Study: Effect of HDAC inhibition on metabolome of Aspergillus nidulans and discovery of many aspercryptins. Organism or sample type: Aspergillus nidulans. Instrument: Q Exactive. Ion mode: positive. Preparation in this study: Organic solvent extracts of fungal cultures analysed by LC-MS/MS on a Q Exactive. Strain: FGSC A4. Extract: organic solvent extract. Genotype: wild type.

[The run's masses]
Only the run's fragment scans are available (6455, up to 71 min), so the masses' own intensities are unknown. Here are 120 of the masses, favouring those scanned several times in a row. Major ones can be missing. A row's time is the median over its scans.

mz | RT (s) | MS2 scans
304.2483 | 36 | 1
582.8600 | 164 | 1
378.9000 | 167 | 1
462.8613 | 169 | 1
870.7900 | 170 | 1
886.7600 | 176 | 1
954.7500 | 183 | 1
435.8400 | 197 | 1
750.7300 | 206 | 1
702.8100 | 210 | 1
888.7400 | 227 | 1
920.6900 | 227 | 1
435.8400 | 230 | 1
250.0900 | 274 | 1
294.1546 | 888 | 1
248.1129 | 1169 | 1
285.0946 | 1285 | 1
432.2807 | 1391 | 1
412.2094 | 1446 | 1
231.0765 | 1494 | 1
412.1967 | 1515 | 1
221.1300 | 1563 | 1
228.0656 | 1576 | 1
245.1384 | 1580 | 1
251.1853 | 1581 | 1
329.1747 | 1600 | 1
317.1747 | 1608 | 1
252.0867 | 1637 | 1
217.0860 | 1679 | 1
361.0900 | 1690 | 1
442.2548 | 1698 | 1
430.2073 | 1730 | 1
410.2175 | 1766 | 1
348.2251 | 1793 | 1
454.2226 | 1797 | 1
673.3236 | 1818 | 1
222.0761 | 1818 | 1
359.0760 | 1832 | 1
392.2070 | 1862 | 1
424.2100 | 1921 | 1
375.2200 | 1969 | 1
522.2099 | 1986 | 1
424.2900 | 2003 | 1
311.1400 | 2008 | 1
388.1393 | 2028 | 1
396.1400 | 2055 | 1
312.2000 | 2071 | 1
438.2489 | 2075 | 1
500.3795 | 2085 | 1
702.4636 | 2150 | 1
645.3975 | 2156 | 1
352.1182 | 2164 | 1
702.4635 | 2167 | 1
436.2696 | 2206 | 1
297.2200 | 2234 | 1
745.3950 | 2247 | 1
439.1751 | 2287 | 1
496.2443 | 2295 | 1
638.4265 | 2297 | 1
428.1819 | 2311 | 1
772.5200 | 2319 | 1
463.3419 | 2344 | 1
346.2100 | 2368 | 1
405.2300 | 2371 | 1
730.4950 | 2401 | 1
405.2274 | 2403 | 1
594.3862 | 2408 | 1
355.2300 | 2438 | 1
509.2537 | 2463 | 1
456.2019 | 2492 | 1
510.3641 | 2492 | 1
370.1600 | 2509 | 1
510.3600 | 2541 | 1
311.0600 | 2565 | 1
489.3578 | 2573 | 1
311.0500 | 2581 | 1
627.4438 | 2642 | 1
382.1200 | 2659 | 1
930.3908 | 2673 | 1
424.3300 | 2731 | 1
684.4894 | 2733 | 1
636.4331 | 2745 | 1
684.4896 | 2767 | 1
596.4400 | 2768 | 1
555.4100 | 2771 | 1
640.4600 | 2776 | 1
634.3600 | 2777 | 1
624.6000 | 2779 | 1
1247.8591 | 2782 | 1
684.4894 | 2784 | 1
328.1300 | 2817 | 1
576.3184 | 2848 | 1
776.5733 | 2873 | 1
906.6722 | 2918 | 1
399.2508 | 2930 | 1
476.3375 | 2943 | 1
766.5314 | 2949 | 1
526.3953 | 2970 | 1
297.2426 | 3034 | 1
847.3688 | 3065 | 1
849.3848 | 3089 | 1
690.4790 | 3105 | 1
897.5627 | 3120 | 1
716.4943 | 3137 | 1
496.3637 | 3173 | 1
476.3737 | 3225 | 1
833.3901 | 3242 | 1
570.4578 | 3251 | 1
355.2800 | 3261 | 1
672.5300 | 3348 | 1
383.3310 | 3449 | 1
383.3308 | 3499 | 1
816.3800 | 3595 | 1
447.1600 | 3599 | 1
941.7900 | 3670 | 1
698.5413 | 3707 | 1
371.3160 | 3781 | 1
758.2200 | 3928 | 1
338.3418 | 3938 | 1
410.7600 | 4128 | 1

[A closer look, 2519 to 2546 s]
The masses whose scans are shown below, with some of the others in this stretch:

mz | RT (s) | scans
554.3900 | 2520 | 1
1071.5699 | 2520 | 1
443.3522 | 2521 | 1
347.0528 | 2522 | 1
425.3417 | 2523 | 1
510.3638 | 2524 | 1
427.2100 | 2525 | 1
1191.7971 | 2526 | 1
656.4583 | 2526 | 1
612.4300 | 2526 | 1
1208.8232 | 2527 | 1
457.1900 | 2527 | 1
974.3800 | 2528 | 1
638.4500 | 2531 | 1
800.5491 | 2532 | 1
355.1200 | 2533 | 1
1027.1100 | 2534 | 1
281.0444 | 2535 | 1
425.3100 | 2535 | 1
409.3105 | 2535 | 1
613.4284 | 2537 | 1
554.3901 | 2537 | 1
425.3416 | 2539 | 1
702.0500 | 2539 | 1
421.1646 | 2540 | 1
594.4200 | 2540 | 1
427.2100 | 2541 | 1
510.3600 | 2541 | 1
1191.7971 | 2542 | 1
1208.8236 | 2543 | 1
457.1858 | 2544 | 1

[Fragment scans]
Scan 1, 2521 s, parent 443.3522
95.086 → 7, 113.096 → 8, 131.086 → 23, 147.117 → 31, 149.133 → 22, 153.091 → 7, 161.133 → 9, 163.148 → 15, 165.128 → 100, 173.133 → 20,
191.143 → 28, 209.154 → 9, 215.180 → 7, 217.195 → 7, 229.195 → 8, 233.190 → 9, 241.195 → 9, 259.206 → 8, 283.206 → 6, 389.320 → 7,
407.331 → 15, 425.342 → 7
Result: Composition C29H47O3+; not identified further.
Peak assignments:
- 425.342 C29H45O2+ loss of H2O
- 407.331 C29H43O+ loss of 2 H2O
- 389.320 C29H41+ loss of 3 H2O
- 283.206 C20H27O+
- 259.206 C18H27O+
- 241.195 C18H25+
- 233.190 C16H25O+
- 229.195 C17H25+
- 217.195 C16H25+
- 215.180 C16H23+
- 209.154 C13H21O2+
- 191.143 C13H19O+
- 173.133 C13H17+
- 165.128 C11H17O+
- 163.148 C12H19+
- 161.133 C12H17+
- 153.091 C9H13O2+
- 149.133 C11H17+
- 147.117 C11H15+
- 131.086 C10H11+
- 113.096 C7H13O+
- 95.086 C7H11+

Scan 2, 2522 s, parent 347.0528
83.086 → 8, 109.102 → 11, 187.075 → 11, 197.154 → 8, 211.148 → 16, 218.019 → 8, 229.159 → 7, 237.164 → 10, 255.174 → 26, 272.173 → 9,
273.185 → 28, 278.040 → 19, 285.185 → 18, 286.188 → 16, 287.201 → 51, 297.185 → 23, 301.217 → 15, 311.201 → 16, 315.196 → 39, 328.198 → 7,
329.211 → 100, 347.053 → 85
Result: Small ions: 109.102 C8H13+, 83.086 C6H11+.

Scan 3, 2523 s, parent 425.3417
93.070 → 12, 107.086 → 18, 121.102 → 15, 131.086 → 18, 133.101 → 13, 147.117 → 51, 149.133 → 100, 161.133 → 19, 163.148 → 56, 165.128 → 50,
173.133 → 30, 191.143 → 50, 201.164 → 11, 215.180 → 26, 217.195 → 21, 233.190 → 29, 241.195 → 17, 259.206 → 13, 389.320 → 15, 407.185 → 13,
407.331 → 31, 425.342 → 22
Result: Ion formula probably C29H45O2+.
Peak assignments:
- 425.342 C29H45O2+ precursor
- 407.331 C29H43O+ loss of H2O
- 389.320 C29H41+ loss of 2 H2O
- 259.206 C18H27O+
- 241.195 C18H25+
- 233.190 C16H25O+
- 217.195 C16H25+
- 215.180 C16H23+
- 201.164 C15H21+
- 191.143 C13H19O+
- 173.133 C13H17+
- 165.128 C11H17O+
- 163.148 C12H19+
- 161.133 C12H17+
- 149.133 C11H17+
- 147.117 C11H15+
- 133.101 C10H13+
- 131.086 C10H11+
- 121.102 C9H13+
- 107.086 C8H11+
- 93.070 C7H9+

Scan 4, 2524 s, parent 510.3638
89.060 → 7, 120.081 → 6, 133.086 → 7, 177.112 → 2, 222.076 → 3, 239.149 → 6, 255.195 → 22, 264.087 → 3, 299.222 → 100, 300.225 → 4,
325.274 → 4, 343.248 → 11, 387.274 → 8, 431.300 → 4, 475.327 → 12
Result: C25H52NO9+; most likely C25H48O9 as [M+NH4]+. No structure assigned. Much of the strong signal is not assigned to this ion.

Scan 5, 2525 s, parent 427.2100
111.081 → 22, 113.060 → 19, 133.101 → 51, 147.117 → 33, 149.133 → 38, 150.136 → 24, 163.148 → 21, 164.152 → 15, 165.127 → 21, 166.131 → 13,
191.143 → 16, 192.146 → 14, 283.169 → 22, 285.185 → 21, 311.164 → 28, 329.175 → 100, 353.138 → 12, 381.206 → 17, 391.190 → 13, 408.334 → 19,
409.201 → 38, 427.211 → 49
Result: Ion formula probably C25H31O6+. A better scan would help confirm this.
Peak assignments:
- 427.211 C25H31O6+ precursor
- 409.201 C25H29O5+ loss of H2O
- 391.190 C25H27O4+ loss of 2 H2O
- 381.206 C24H29O4+ loss of CH2O2
- 353.138 C21H21O5+ loss of C4H10O
- 329.175 C20H25O4+ loss of C5H6O2
- 311.164 C20H23O3+
- 285.185 C19H25O2+
- 283.169 C19H23O2+
- 191.143 C13H19O+
- 165.127 C11H17O+
- 163.148 C12H19+
- 149.133 C11H17+
- 147.117 C11H15+
- 133.101 C10H13+
- 113.060 C6H9O2+
- 111.081 C7H11O+

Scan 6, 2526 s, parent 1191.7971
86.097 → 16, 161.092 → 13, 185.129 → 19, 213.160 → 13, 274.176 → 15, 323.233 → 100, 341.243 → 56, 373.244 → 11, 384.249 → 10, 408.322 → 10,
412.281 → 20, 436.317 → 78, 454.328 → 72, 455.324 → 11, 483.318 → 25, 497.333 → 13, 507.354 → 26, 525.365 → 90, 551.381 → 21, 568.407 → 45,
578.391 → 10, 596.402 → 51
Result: Composition C60H107N10O14+; not identified further. Likely class: Peptidomimetics.
Peak assignments:
- 323.233 C18H31N2O3+
- 274.176 C12H24N3O4+
- 213.160 C11H21N2O2+
- 185.129 C9H17N2O2+
- 161.092 C6H13N2O3+
- 86.097 C5H12N+

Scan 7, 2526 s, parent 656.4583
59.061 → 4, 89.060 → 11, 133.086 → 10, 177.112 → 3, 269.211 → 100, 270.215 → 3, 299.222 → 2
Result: C32H66NO12+; most likely C32H62O12 as [M+NH4]+. No structure assigned.
Peak assignments:
- 269.211 C16H29O3+
- 133.086 C6H13O3+
- 89.060 C4H9O2+

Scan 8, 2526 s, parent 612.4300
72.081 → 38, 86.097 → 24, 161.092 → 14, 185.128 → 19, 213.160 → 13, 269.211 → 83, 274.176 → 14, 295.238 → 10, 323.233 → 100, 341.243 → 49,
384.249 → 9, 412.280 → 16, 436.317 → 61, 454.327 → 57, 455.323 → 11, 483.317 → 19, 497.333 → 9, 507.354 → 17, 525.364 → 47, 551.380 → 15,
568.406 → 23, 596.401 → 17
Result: Small ions: 161.092 C6H13N2O3+, 86.097 C5H12N+, 72.081 C4H10N+.

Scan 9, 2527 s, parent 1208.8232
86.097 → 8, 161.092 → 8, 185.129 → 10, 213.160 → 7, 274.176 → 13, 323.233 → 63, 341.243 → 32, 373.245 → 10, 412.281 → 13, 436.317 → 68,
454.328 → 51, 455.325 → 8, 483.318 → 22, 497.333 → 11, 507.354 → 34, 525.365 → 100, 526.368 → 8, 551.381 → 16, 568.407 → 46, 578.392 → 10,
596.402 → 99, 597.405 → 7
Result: C60H110N11O14+; most likely C30H53N5O7 as [2M+NH4]+. No structure assigned. Likely class: Peptidomimetics. This ion alone may not settle the call.
Peak assignments:
- 323.233 C18H31N2O3+
- 274.176 C12H24N3O4+
- 213.160 C11H21N2O2+
- 185.129 C9H17N2O2+
- 161.092 C6H13N2O3+
- 86.097 C5H12N+

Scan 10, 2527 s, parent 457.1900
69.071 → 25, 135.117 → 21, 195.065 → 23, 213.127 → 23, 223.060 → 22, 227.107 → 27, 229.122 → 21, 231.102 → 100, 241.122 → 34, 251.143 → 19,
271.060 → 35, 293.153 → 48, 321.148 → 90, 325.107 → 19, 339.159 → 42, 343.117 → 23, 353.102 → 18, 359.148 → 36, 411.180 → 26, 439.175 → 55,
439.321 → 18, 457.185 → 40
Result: Small ions: 135.117 C10H15+, 69.071 C5H9+.

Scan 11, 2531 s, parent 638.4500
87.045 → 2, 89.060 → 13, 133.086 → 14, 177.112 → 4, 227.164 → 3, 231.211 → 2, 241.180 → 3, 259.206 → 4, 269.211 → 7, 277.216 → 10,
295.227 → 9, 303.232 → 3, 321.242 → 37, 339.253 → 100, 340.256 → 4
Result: C32H64NO11+; most likely C32H60O11 as [M+NH4]+. No structure assigned.
Peak assignments:
- 339.253 C20H35O4+
- 321.242 C20H33O3+
- 295.227 C18H31O3+
- 277.216 C18H29O2+
- 269.211 C16H29O3+
- 259.206 C18H27O+
- 133.086 C6H13O3+
- 89.060 C4H9O2+

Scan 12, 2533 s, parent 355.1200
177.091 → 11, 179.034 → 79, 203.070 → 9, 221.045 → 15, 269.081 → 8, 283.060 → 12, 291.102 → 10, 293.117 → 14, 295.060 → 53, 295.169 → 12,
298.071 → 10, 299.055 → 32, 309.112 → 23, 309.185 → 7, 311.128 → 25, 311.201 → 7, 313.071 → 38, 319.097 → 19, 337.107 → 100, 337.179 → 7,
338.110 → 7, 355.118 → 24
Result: C20H19O6+; most likely C20H18O6 as [M+H]+. No structure assigned.
Peak assignments:
- 355.118 C20H19O6+ precursor
- 337.107 C20H17O5+ loss of H2O
- 319.097 C20H15O4+ loss of 2 H2O
- 313.071 C17H13O6+ loss of C3H6
- 311.128 C19H19O4+ loss of CO2
- 309.112 C19H17O4+ loss of CH2O2
- 299.055 C16H11O6+ loss of C4H8
- 295.060 C17H11O5+ loss of C3H8O
- 293.117 C19H17O3+ loss of CH2O3
- 291.102 C19H15O3+ loss of CH2O2 + H2O
- 283.060 C16H11O5+ loss of C4H8O
- 269.081 C16H13O4+ loss of C4H6O2
- 221.045 C11H9O5+
- 203.070 C12H11O3+
- 179.034 C9H7O4+
- 177.091 C11H13O2+

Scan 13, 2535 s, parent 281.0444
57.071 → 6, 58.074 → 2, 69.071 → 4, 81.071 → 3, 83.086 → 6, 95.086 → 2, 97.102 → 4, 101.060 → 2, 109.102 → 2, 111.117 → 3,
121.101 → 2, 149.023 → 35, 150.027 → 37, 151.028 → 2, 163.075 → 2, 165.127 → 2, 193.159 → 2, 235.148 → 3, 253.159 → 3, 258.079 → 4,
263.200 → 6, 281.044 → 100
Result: Small ions: 101.060 C5H9O2+, 97.102 C7H13+, 95.086 C7H11+, 83.086 C6H11+, 81.071 C6H9+, 69.071 C5H9+, 57.071 C4H9+. Ranked ion formulas (unconfirmed): C8H13N2O7S+ 0.10.

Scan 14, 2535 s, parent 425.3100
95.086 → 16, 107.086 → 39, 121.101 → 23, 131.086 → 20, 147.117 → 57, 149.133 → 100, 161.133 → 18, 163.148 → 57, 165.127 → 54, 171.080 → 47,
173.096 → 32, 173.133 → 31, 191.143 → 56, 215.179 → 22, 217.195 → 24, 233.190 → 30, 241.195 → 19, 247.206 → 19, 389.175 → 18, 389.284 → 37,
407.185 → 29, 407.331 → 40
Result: Small ions: 173.133 C13H17+, 163.148 C12H19+, 161.133 C12H17+, 149.133 C11H17+, 147.117 C11H15+, 131.086 C10H11+, 121.101 C9H13+, 107.086 C8H11+, 95.086 C7H11+. Ranked ion formulas (unconfirmed): C21H45O8+ 0.22.

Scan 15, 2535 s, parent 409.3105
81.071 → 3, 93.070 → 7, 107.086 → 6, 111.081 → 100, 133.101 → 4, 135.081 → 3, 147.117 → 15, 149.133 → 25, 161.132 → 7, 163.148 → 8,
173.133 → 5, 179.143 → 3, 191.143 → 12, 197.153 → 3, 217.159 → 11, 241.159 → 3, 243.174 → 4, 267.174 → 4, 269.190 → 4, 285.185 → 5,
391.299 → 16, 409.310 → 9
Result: Composition C28H41O2+; not identified further.
Peak assignments:
- 409.310 C28H41O2+ precursor
- 391.299 C28H39O+ loss of H2O
- 285.185 C19H25O2+
- 267.174 C19H23O+
- 243.174 C17H23O+
- 217.159 C15H21O+
- 191.143 C13H19O+
- 173.133 C13H17+
- 163.148 C12H19+
- 161.132 C12H17+
- 149.133 C11H17+
- 147.117 C11H15+
- 133.101 C10H13+
- 111.081 C7H11O+
- 107.086 C8H11+
- 93.070 C7H9+

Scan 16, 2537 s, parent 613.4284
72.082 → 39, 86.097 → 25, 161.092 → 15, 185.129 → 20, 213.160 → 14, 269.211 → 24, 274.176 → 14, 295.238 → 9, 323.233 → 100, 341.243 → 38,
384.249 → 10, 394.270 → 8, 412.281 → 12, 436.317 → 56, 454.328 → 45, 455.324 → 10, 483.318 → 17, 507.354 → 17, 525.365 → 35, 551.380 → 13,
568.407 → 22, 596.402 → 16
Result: C30H57N6O7+; most likely C30H53N5O7 as [M+NH4]+. No structure assigned. Likely class: Peptidomimetics.
Peak assignments:
- 596.402 C30H54N5O7+ loss of NH3
- 568.407 C29H54N5O6+ loss of CH3NO
- 551.380 C29H51N4O6+ loss of CH6N2O
- 525.365 C27H49N4O6+ loss of C3H8N2O
- 507.354 C27H47N4O5+
- 483.318 C24H43N4O6+
- 455.324 C23H43N4O5+
- 412.281 C21H38N3O5+
- 394.270 C21H36N3O4+
- 384.249 C19H34N3O5+
- 341.243 C18H33N2O4+
- 323.233 C18H31N2O3+
- 295.238 C17H31N2O2+
- 274.176 C12H24N3O4+
- 269.211 C16H29O3+
- 213.160 C11H21N2O2+
- 185.129 C9H17N2O2+
- 161.092 C6H13N2O3+
- 86.097 C5H12N+
- 72.082 C4H10N+
Possible structures for C30H53N5O7 [M+NH4]+ (probability):
- emericellamide D, CCCCCCC(C)C1CC(=O)NCC(=O)NC(C(C)C)C(=O)NC(CC(C)C)C(=O)NC(C)C(=O)NC(C)C(=O)O1 0.14
- CCCCCCCCC1CC(=O)NCC(=O)NC(C(C)C)C(=O)NC(CC(C)C)C(=O)NC(C)C(=O)NC(C)C(=O)O1 (in silico) 0.10
- emericellamide C, CCCCCCCC1OC(=O)C(C)NC(=O)C(C)NC(=O)C(CC(C)C)NC(=O)C(C(C)C)NC(=O)CNC(=O)C1C 0.05
- something else 0.71

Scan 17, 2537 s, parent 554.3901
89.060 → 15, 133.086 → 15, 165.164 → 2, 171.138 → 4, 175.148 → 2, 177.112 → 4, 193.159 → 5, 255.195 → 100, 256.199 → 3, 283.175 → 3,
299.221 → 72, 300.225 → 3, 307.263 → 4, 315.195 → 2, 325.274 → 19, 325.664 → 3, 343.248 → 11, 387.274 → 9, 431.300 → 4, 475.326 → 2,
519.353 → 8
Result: C27H56NO10+; most likely C27H52O10 as [M+NH4]+. No structure assigned.
Peak assignments:
- 519.353 C27H51O9+ loss of H2O + NH3
- 299.221 C17H31O4+
- 255.195 C15H27O3+
- 193.159 C13H21O+
- 177.112 C8H17O4+
- 133.086 C6H13O3+
- 89.060 C4H9O2+

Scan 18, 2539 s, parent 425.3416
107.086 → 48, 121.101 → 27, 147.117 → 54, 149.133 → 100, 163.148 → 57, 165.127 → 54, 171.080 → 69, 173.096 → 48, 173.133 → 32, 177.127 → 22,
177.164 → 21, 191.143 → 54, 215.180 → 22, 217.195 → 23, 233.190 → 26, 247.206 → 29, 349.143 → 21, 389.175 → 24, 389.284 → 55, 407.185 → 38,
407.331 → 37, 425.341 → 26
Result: Ion formula probably C29H45O2+.
Peak assignments:
- 425.341 C29H45O2+ precursor
- 407.331 C29H43O+ loss of H2O
- 247.206 C17H27O+
- 233.190 C16H25O+
- 217.195 C16H25+
- 215.180 C16H23+
- 191.143 C13H19O+
- 177.164 C13H21+
- 177.127 C12H17O+
- 173.133 C13H17+
- 173.096 C12H13O+
- 171.080 C12H11O+
- 165.127 C11H17O+
- 163.148 C12H19+
- 149.133 C11H17+
- 147.117 C11H15+
- 121.101 C9H13+
- 107.086 C8H11+

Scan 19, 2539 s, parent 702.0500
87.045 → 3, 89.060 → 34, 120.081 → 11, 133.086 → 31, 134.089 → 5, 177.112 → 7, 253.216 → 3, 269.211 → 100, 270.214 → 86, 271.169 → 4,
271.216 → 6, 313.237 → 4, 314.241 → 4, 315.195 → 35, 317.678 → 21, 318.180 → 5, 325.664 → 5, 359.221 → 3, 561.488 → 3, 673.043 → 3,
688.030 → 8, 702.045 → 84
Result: Small ions: 120.081 C8H10N+, 89.060 C4H9O2+.

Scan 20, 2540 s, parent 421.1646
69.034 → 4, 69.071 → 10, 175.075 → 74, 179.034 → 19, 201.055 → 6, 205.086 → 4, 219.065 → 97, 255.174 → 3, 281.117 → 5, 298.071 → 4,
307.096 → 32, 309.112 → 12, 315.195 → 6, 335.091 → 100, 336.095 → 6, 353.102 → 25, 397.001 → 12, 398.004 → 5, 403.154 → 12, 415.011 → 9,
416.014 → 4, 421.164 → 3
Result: Composition C25H25O6+; not identified further.
Peak assignments:
- 421.164 C25H25O6+ precursor
- 403.154 C25H23O5+ loss of H2O
- 353.102 C20H17O6+ loss of C5H8
- 335.091 C20H15O5+ loss of C5H10O
- 309.112 C19H17O4+
- 307.096 C19H15O4+
- 281.117 C18H17O3+
- 219.065 C12H11O4+
- 201.055 C12H9O3+
- 179.034 C9H7O4+
- 175.075 C11H11O2+
- 69.071 C5H9+

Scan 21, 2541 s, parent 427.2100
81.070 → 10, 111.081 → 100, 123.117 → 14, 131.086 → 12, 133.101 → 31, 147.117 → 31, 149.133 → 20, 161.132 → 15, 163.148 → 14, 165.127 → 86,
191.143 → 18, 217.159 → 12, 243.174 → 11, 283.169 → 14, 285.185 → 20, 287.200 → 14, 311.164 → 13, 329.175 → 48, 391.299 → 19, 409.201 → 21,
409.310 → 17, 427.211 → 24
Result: Neutral losses: H2O to 409.201. Ranked ion formulas (unconfirmed): C25H31O6+ 0.62; C23H32NaO6+ 0.14. Under C25H31O6+: fragment formulas: 409.201 C25H29O5+, 329.175 C20H25O4+, 311.164 C20H23O3+, 287.200 C19H27O2+, 285.185 C19H25O2+, 283.169 C19H23O2+, 243.174 C17H23O+, 217.159 C15H21O+, 191.143 C13H19O+, 165.127 C11H17O+, 163.148 C12H19+, 161.132 C12H17+, 149.133 C11H17+, 147.117 C11H15+, 133.101 C10H13+, 131.086 C10H11+, 123.117 C9H15+, 111.081 C7H11O+, 81.070 C6H9+.

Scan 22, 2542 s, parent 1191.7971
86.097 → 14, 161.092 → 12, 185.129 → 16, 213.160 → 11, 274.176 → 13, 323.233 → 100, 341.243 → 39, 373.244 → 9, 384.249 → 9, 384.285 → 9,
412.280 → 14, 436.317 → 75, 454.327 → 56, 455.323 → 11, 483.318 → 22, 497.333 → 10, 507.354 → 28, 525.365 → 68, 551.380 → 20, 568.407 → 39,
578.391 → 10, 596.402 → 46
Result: Composition C60H107N10O14+; not identified further. Likely class: Peptidomimetics.
Peak assignments:
- 274.176 C12H24N3O4+
- 213.160 C11H21N2O2+
- 185.129 C9H17N2O2+
- 161.092 C6H13N2O3+
- 86.097 C5H12N+
Possible structures for C30H53N5O7 [2M+H]+ (probability):
- CCCCCCCCC1CC(=O)NCC(=O)NC(C(C)C)C(=O)NC(CC(C)C)C(=O)NC(C)C(=O)NC(C)C(=O)O1 (in silico) 0.12
- emericellamide D, CCCCCCC(C)C1CC(=O)NCC(=O)NC(C(C)C)C(=O)NC(CC(C)C)C(=O)NC(C)C(=O)NC(C)C(=O)O1 0.11
- emericellamide C, CCCCCCCC1OC(=O)C(C)NC(=O)C(C)NC(=O)C(CC(C)C)NC(=O)C(C(C)C)NC(=O)CNC(=O)C1C 0.04
- something else 0.73

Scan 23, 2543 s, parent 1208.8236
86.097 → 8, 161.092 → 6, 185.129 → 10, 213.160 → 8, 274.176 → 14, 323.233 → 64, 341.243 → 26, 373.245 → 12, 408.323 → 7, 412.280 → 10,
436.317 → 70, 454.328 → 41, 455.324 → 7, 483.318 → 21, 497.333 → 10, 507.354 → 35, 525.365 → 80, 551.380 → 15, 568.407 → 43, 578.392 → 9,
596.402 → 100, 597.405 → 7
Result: C60H110N11O14+; most likely C30H53N5O7 as [2M+NH4]+. No structure assigned. Likely class: Peptidomimetics. This ion alone may not settle the call.
Peak assignments:
- 323.233 C18H31N2O3+
- 274.176 C12H24N3O4+
- 213.160 C11H21N2O2+
- 185.129 C9H17N2O2+
- 161.092 C6H13N2O3+
- 86.097 C5H12N+

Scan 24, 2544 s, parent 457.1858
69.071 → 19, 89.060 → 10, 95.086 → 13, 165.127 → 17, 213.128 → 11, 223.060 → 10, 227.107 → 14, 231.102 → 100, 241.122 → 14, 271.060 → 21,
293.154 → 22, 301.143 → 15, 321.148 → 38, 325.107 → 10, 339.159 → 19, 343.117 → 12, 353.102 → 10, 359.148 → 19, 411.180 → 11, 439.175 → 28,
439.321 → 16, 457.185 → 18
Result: Composition C25H29O8+; not identified further.
Peak assignments:
- 457.185 C25H29O8+ precursor
- 439.175 C25H27O7+ loss of H2O
- 411.180 C24H27O6+ loss of CH2O2
- 353.102 C20H17O6+
- 343.117 C19H19O6+
- 339.159 C21H23O4+
- 325.107 C19H17O5+
- 321.148 C21H21O3+
- 301.143 C18H21O4+
- 293.154 C20H21O2+
- 271.060 C15H11O5+
- 241.122 C16H17O2+
- 231.102 C14H15O3+
- 227.107 C15H15O2+
- 223.060 C11H11O5+
- 213.128 C15H17O+
- 165.127 C11H17O+
- 95.086 C7H11+
- 89.060 C4H9O2+
- 69.071 C5H9+

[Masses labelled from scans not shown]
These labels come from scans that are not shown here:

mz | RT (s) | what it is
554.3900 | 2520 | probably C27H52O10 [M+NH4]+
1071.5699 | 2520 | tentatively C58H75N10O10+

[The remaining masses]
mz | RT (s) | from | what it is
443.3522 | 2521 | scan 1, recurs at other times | C29H47O3+ (perhaps background, or a peak's tail)
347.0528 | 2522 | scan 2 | not assigned
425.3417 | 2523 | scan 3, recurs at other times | tentatively C29H45O2+ (perhaps background, or a peak's tail)
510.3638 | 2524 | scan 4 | probably C25H48O9 [M+NH4]+ (the spectrum may be mixed)
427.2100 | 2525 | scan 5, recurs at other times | tentatively C25H31O6+ (perhaps background, or a peak's tail)
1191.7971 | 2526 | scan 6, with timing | probably [2M+H]+ of the molecule that gives 1208.8232 (C30H53N5O7)
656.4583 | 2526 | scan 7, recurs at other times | probably C32H62O12 [M+NH4]+ (perhaps background, or a peak's tail)
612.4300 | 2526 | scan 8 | not assigned
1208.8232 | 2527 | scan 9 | probably C30H53N5O7 [2M+NH4]+
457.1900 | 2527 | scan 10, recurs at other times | not assigned (perhaps background, or a peak's tail)
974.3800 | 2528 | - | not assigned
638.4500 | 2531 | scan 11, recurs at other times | probably C32H60O11 [M+NH4]+ (perhaps background, or a peak's tail)
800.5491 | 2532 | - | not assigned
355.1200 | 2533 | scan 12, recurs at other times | probably C20H18O6 [M+H]+ (perhaps background, or a peak's tail)
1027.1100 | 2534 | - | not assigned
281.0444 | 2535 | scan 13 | not assigned
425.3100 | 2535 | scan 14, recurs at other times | not assigned (perhaps background, or a peak's tail)
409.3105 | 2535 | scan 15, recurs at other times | C28H41O2+ (perhaps background, or a peak's tail)
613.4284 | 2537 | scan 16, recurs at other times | probably C30H53N5O7 [M+NH4]+ (perhaps background, or a peak's tail)
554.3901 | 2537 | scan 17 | probably C27H52O10 [M+NH4]+
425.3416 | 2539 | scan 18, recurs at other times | tentatively C29H45O2+ (perhaps background, or a peak's tail)
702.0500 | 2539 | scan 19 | not assigned
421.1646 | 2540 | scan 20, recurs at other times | C25H25O6+ (perhaps background, or a peak's tail)
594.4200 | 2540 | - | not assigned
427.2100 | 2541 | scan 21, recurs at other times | not assigned (perhaps background, or a peak's tail)
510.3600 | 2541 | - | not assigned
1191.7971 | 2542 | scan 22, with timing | probably [2M+H]+ of the molecule that gives 1208.8236 (C30H53N5O7)
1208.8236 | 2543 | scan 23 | probably C30H53N5O7 [2M+NH4]+
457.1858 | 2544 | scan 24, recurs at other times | C25H29O8+ (perhaps background, or a peak's tail)

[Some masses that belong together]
- At 2527 s, 2 masses probably come from one molecule, C30H53N5O7: 1208.8232 [2M+NH4]+ and 1191.7971 [2M+H]+.
- At 2543 s, 2 masses probably come from one molecule, C30H53N5O7: 1208.8236 [2M+NH4]+ and 1191.7971 [2M+H]+.